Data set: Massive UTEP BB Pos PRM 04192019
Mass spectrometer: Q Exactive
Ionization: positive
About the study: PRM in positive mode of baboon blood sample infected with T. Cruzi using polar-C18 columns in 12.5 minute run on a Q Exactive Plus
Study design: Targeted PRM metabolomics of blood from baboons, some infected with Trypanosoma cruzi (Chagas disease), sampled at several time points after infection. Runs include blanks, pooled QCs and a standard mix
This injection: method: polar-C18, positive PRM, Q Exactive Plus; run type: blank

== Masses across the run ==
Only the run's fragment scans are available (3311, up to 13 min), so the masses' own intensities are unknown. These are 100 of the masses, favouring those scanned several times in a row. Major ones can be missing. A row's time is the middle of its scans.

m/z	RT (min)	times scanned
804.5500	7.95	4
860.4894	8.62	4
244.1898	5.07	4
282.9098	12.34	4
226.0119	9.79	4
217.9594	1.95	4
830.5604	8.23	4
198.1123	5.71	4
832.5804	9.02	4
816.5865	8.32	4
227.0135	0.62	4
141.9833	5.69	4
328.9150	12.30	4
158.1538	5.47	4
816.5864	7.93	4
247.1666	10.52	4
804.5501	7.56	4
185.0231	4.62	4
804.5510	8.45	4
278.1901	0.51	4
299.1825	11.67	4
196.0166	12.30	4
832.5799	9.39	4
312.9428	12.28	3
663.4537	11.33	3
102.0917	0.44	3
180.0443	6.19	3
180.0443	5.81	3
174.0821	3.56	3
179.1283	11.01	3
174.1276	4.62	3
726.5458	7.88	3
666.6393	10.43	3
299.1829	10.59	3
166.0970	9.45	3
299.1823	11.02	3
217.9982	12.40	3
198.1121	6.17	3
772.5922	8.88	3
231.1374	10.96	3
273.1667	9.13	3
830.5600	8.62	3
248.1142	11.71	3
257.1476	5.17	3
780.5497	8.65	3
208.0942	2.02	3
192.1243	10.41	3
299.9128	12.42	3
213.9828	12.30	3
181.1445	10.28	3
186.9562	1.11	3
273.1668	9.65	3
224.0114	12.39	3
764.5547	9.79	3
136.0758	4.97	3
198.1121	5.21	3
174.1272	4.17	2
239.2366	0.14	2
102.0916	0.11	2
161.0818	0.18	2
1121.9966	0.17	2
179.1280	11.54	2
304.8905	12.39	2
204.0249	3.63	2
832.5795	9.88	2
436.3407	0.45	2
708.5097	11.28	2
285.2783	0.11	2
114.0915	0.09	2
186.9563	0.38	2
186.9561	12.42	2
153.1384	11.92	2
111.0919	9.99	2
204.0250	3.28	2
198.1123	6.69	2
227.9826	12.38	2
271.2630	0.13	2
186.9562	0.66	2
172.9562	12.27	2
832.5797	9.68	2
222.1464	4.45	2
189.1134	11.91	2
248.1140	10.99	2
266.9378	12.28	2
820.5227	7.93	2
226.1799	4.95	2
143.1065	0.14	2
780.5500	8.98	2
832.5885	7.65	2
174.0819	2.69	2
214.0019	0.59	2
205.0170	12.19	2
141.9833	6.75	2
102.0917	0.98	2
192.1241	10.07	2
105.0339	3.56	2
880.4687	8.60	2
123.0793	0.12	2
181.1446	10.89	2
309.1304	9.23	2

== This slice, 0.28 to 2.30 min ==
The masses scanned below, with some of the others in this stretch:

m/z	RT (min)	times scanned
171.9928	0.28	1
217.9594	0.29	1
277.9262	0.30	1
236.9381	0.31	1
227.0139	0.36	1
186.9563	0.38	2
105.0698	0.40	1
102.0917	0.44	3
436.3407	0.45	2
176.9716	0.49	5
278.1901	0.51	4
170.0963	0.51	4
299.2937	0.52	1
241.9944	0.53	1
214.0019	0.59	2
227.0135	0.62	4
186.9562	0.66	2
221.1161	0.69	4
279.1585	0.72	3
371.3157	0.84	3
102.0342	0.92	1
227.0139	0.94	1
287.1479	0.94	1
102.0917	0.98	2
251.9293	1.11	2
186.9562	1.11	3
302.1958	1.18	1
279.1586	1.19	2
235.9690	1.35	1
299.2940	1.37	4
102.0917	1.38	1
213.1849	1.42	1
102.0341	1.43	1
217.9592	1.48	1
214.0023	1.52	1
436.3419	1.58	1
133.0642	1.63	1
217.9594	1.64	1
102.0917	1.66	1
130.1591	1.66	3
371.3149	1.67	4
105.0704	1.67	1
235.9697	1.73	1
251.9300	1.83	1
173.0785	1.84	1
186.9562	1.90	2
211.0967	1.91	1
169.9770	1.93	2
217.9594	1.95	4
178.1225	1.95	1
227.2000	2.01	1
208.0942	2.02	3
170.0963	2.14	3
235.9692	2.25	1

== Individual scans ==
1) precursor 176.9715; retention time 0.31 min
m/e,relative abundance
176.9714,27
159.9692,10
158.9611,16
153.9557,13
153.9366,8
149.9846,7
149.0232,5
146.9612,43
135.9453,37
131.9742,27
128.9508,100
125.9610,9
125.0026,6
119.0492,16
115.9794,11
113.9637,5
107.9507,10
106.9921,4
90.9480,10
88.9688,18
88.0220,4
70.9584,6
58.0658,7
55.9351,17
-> Likely inorganic or metal-containing ion.

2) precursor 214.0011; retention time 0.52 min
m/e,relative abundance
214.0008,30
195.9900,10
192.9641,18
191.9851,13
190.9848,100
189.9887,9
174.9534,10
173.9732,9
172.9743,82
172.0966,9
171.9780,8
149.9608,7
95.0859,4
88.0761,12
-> Likely inorganic or metal-containing ion.

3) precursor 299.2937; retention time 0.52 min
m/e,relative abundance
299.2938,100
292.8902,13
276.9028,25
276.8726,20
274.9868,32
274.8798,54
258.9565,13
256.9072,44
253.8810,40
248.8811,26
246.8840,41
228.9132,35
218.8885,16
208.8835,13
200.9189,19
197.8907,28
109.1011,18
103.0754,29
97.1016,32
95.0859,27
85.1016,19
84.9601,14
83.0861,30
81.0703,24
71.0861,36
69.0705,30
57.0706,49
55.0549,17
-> Ion C19H39O2+, likely [M+H]+ of C19H38O2; structure open.

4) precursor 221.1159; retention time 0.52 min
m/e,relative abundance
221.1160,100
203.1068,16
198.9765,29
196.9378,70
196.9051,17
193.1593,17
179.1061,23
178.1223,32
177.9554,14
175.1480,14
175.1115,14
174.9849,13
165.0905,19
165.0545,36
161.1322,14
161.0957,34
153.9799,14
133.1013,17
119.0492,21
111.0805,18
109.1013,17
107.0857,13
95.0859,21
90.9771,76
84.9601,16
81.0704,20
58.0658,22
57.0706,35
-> Ion formula probably C13H17O3+. This spectrum alone may not be enough to confirm it.
Peak assignments:
57.0706: C4H9+
81.0704: C6H9+
95.0859: C7H11+
107.0857: C8H11+
109.1013: C8H13+
111.0805: C7H11O+
119.0492: C8H7O+
133.1013: C10H13+ (loss of C3H4O3)
161.0957: C11H13O+ (loss of C2H4O2)
165.0545: C9H9O3+ (loss of C4H8)
165.0905: C10H13O2+ (loss of C3H4O)
175.1115: C12H15O+ (loss of CH2O2)
179.1061: C11H15O2+ (loss of C2H2O)
203.1068: C13H15O2+ (loss of H2O)
221.1160: C13H17O3+ precursor

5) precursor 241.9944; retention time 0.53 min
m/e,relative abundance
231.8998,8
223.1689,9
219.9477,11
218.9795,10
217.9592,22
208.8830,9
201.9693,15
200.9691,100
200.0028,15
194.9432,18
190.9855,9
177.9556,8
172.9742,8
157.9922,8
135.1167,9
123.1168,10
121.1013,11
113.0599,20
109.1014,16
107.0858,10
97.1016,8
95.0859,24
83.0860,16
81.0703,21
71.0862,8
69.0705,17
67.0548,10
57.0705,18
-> Unassigned.

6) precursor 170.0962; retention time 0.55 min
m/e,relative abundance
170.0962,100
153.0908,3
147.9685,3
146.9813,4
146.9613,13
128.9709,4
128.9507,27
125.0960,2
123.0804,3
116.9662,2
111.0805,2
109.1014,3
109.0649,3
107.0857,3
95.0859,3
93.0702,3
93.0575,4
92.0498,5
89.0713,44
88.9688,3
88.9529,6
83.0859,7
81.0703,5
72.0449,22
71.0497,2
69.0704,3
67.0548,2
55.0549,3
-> Ion formula probably C12H12N+. Much of the strong signal is not assigned to this ion.

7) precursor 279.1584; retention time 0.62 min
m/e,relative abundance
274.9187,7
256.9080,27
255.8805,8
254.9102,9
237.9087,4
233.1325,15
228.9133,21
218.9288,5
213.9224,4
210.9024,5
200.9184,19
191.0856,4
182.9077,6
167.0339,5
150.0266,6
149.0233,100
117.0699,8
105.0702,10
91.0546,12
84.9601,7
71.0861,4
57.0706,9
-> Ion C16H23O4+, likely [M+H]+ of C16H22O4; structure open.
Peak assignments:
57.0706: C4H9+
71.0861: C5H11+
91.0546: C7H7+
105.0702: C8H9+
117.0699: C9H9+
149.0233: C8H5O3+
167.0339: C8H7O4+
191.0856: C15H11+
Possible structures for C16H22O4 [M+H]+ (probability):
Dibutyl phthalate, CCCCOC(=O)c1ccccc1C(=O)OCCCC (8%)
MEHP, CCCCC(CC)COC(=O)c1ccccc1C(=O)O (8%)
Diisobutyl phthalate, CC(C)COC(=O)c1ccccc1C(=O)OCC(C)C (4%)
Octyl hydrogen phthalate, CCCCCCCCOC(=O)c1ccccc1C(=O)O (3%)
not listed (77%)

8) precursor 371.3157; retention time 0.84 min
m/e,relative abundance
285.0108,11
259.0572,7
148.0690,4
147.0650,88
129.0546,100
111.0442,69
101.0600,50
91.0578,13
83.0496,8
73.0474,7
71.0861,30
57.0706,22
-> Level 3: C22H42O4 | [M+H]+ | Di(2-ethylhexyl) adipate or isomer | CCCCC(CC)COC(=O)CCCCC(=O)OCC(CC)CCCC.
Peak assignments:
57.0706: C4H9+
71.0861: C5H11+
83.0496: C5H7O+
101.0600: C5H9O2+
111.0442: C6H7O2+
129.0546: C6H9O3+
147.0650: C6H11O4+

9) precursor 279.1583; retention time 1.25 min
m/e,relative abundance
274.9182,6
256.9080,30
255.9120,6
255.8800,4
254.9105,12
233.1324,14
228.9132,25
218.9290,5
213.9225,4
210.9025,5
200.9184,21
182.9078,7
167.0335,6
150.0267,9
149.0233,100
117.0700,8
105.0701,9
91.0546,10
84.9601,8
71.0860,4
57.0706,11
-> Ion C16H23O4+, likely [M+H]+ of C16H22O4; structure open.
Peak assignments:
57.0706: C4H9+
71.0860: C5H11+
91.0546: C7H7+
105.0701: C8H9+
117.0700: C9H9+
149.0233: C8H5O3+
167.0335: C8H7O4+
Possible structures for C16H22O4 [M+H]+ (probability):
Dibutyl phthalate, CCCCOC(=O)c1ccccc1C(=O)OCCCC (8%)
MEHP, CCCCC(CC)COC(=O)c1ccccc1C(=O)O (8%)
Diisobutyl phthalate, CC(C)COC(=O)c1ccccc1C(=O)OCC(C)C (4%)
Octyl hydrogen phthalate, CCCCCCCCOC(=O)c1ccccc1C(=O)O (3%)
not listed (77%)

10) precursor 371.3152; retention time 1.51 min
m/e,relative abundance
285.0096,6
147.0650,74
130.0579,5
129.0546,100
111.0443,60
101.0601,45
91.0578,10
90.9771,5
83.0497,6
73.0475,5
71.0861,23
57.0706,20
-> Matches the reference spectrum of Di(2-ethylhexyl) adipate. Formula C22H42O4, ion [M+H]+, structure CCCCC(CC)COC(=O)CCCCC(=O)OCC(CC)CCCC.
Peak assignments:
57.0706: C4H9+ (piece *CCCC)
71.0861: C5H11+
83.0497: C5H7O+
101.0601: C5H9O2+
111.0443: C6H7O2+
129.0546: C6H9O3+
147.0650: C6H11O4+

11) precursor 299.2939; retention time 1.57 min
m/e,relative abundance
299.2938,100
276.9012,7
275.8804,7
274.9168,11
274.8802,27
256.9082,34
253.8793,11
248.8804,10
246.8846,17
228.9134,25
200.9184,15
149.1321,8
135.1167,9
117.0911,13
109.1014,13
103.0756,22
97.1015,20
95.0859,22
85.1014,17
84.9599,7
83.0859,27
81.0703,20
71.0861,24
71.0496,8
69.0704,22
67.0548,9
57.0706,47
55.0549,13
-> Ion C19H39O2+, likely [M+H]+ of C19H38O2; structure open.
Peak assignments:
55.0549: C4H7+
57.0706: C4H9+
67.0548: C5H7+
69.0704: C5H9+
71.0496: C4H7O+
71.0861: C5H11+
81.0703: C6H9+
83.0859: C6H11+
85.1014: C6H13+
95.0859: C7H11+
97.1015: C7H13+
103.0756: C5H11O2+
109.1014: C8H13+
117.0911: C6H13O2+
135.1167: C10H15+
149.1321: C11H17+
299.2938: C19H39O2+ precursor
Possible structures for C19H38O2 [M+H]+ (probability):
Methyl stearate, CCCCCCCCCCCCCCCCCC(=O)OC (13%)
pristanate, CC(C)CCCC(C)CCCC(C)CCCC(C)C(=O)O (9%)
not listed (78%)

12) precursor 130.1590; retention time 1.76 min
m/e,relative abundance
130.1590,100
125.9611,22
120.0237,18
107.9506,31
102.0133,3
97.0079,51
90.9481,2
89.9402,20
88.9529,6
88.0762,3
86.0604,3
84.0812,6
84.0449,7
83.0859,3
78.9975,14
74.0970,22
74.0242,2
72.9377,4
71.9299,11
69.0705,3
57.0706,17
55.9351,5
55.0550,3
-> Ion formula probably C8H20N+.

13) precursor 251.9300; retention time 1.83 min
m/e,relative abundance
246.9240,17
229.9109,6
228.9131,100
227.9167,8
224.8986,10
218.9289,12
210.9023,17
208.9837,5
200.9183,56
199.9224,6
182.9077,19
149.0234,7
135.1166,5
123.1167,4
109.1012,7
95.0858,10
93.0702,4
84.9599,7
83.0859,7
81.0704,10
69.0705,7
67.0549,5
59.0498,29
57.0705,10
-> Likely inorganic or metal-containing ion.

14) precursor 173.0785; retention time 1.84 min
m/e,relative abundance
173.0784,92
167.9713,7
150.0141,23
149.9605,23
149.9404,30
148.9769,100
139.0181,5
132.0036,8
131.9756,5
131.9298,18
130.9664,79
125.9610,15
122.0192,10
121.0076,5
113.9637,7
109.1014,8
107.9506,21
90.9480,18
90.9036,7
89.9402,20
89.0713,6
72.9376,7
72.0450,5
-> Ion formula probably C6H14NaO4+. This spectrum alone may not be enough to confirm it. Much of the strong signal is not assigned to this ion.

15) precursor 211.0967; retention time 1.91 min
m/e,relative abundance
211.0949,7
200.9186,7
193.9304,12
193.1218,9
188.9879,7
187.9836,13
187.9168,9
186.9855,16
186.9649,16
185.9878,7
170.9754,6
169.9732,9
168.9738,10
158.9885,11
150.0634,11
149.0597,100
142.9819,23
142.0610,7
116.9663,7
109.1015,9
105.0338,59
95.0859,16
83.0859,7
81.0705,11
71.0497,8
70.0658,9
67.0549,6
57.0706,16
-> Ion C11H15O4+, likely [M+H]+ of C11H14O4; structure open.
Peak assignments:
57.0706: C4H9+
67.0549: C5H7+
71.0497: C4H7O+
81.0705: C6H9+
83.0859: C6H11+
95.0859: C7H11+
105.0338: C7H5O+
109.1015: C8H13+
149.0597: C9H9O2+ (loss of C2H6O2)
211.0949: C11H15O4+ precursor
Possible structures for C11H14O4 [M+H]+ (probability):
2-(2-Hydroxyethoxy)ethyl benzoate, O=C(OCCOCCO)c1ccccc1 (37%)
not listed (63%)

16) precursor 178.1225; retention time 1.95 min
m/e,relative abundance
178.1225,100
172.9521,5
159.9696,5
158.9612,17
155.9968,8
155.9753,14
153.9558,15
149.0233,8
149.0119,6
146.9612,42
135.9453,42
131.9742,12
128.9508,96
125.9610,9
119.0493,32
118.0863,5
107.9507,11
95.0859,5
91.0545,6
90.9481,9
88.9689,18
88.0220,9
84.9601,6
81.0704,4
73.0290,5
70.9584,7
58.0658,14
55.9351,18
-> Ion formula probably C11H16NO+. This spectrum alone may not be enough to confirm it. Much of the strong signal is not assigned to this ion.

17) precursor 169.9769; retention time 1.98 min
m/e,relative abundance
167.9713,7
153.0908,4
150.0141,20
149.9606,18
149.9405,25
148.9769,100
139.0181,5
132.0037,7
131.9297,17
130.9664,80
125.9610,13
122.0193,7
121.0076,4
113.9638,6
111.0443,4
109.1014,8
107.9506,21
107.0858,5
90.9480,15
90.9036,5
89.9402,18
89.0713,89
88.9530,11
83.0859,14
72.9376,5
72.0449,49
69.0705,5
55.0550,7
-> Likely inorganic or metal-containing ion.

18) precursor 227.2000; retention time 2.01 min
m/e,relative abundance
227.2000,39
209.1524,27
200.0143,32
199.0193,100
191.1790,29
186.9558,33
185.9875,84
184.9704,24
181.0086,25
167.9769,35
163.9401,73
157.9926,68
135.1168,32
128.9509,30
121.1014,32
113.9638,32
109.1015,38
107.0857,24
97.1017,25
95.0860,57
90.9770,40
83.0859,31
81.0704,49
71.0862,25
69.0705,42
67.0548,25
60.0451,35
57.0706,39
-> Ion C14H27O2+, likely [M+H]+ of C14H26O2; structure open. Much of the strong signal is not assigned to this ion.

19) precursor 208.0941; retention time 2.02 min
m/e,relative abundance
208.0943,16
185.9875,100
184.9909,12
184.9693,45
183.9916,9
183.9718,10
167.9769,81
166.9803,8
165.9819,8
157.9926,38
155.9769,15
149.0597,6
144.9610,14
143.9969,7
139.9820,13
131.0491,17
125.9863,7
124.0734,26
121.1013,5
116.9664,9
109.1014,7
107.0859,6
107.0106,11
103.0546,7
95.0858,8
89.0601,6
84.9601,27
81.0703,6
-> Ion formula probably C9H15NNaO3+. This spectrum alone may not be enough to confirm it. Much of the strong signal is not assigned to this ion.

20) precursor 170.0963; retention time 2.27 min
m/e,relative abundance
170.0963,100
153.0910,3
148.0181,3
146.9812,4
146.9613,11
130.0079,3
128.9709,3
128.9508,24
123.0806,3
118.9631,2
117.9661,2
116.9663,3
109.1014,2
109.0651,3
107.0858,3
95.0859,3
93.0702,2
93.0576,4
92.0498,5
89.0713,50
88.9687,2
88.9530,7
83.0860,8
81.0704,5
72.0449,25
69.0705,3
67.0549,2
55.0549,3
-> Ion formula probably C12H12N+. Much of the strong signal is not assigned to this ion.

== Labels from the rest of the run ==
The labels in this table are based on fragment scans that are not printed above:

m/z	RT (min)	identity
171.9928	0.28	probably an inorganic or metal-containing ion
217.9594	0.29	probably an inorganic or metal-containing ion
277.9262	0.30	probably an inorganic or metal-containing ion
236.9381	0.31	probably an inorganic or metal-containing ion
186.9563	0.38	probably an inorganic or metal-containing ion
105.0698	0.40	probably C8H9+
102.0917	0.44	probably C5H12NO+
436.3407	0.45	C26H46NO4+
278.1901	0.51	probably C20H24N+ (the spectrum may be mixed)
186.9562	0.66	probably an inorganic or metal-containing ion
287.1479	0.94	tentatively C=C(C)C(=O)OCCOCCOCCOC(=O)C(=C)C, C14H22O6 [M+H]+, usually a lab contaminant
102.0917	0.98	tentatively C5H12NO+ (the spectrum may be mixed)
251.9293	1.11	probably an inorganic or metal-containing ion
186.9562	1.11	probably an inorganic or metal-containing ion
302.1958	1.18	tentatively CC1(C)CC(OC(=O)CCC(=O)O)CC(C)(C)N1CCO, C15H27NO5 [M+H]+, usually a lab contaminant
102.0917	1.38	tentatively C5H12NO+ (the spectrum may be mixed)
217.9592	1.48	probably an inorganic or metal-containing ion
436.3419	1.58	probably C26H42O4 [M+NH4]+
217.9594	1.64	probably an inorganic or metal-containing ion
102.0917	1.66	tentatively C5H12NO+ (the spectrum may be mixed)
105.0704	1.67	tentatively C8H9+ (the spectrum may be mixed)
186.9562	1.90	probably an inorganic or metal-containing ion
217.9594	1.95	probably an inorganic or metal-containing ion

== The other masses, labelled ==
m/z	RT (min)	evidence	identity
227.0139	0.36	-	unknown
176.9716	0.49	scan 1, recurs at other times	probably an inorganic or metal-containing ion (perhaps background, or a peak's tail)
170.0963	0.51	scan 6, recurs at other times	tentatively C12H12N+ (the spectrum may be mixed) (perhaps background, or a peak's tail)
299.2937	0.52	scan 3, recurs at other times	probably C19H38O2 [M+H]+ (perhaps background, or a peak's tail)
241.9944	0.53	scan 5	unknown
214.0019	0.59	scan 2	probably an inorganic or metal-containing ion
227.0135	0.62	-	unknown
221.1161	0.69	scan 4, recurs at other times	tentatively C13H17O3+ (perhaps background, or a peak's tail)
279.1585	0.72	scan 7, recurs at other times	probably C16H22O4 [M+H]+ (perhaps background, or a peak's tail)
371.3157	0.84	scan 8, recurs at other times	tentatively Di(2-ethylhexyl) adipate or an isomer, C22H42O4 [M+H]+, usually a lab contaminant (perhaps background, or a peak's tail)
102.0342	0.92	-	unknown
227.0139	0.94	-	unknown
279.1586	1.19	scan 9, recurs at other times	probably C16H22O4 [M+H]+ (perhaps background, or a peak's tail)
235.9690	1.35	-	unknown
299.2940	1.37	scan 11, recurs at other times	probably C19H38O2 [M+H]+ (perhaps background, or a peak's tail)
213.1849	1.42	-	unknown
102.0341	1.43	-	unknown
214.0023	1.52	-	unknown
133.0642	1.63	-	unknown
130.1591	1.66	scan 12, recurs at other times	tentatively C8H20N+ (perhaps background, or a peak's tail)
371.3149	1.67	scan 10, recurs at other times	putatively Di(2-ethylhexyl) adipate, C22H42O4 [M+H]+, usually a lab contaminant (perhaps background, or a peak's tail)
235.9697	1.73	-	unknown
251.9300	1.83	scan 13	probably an inorganic or metal-containing ion
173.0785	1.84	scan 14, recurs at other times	tentatively C6H14NaO4+ (the spectrum may be mixed) (perhaps background, or a peak's tail)
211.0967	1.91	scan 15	probably C11H14O4 [M+H]+
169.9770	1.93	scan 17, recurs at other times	probably an inorganic or metal-containing ion (perhaps background, or a peak's tail)
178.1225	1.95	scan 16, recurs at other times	tentatively C11H16NO+ (the spectrum may be mixed) (perhaps background, or a peak's tail)
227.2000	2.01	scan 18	probably C14H26O2 [M+H]+ (the spectrum may be mixed)
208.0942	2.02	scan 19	tentatively C9H15NNaO3+ (the spectrum may be mixed)
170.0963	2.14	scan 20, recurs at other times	tentatively C12H12N+ (the spectrum may be mixed) (perhaps background, or a peak's tail)
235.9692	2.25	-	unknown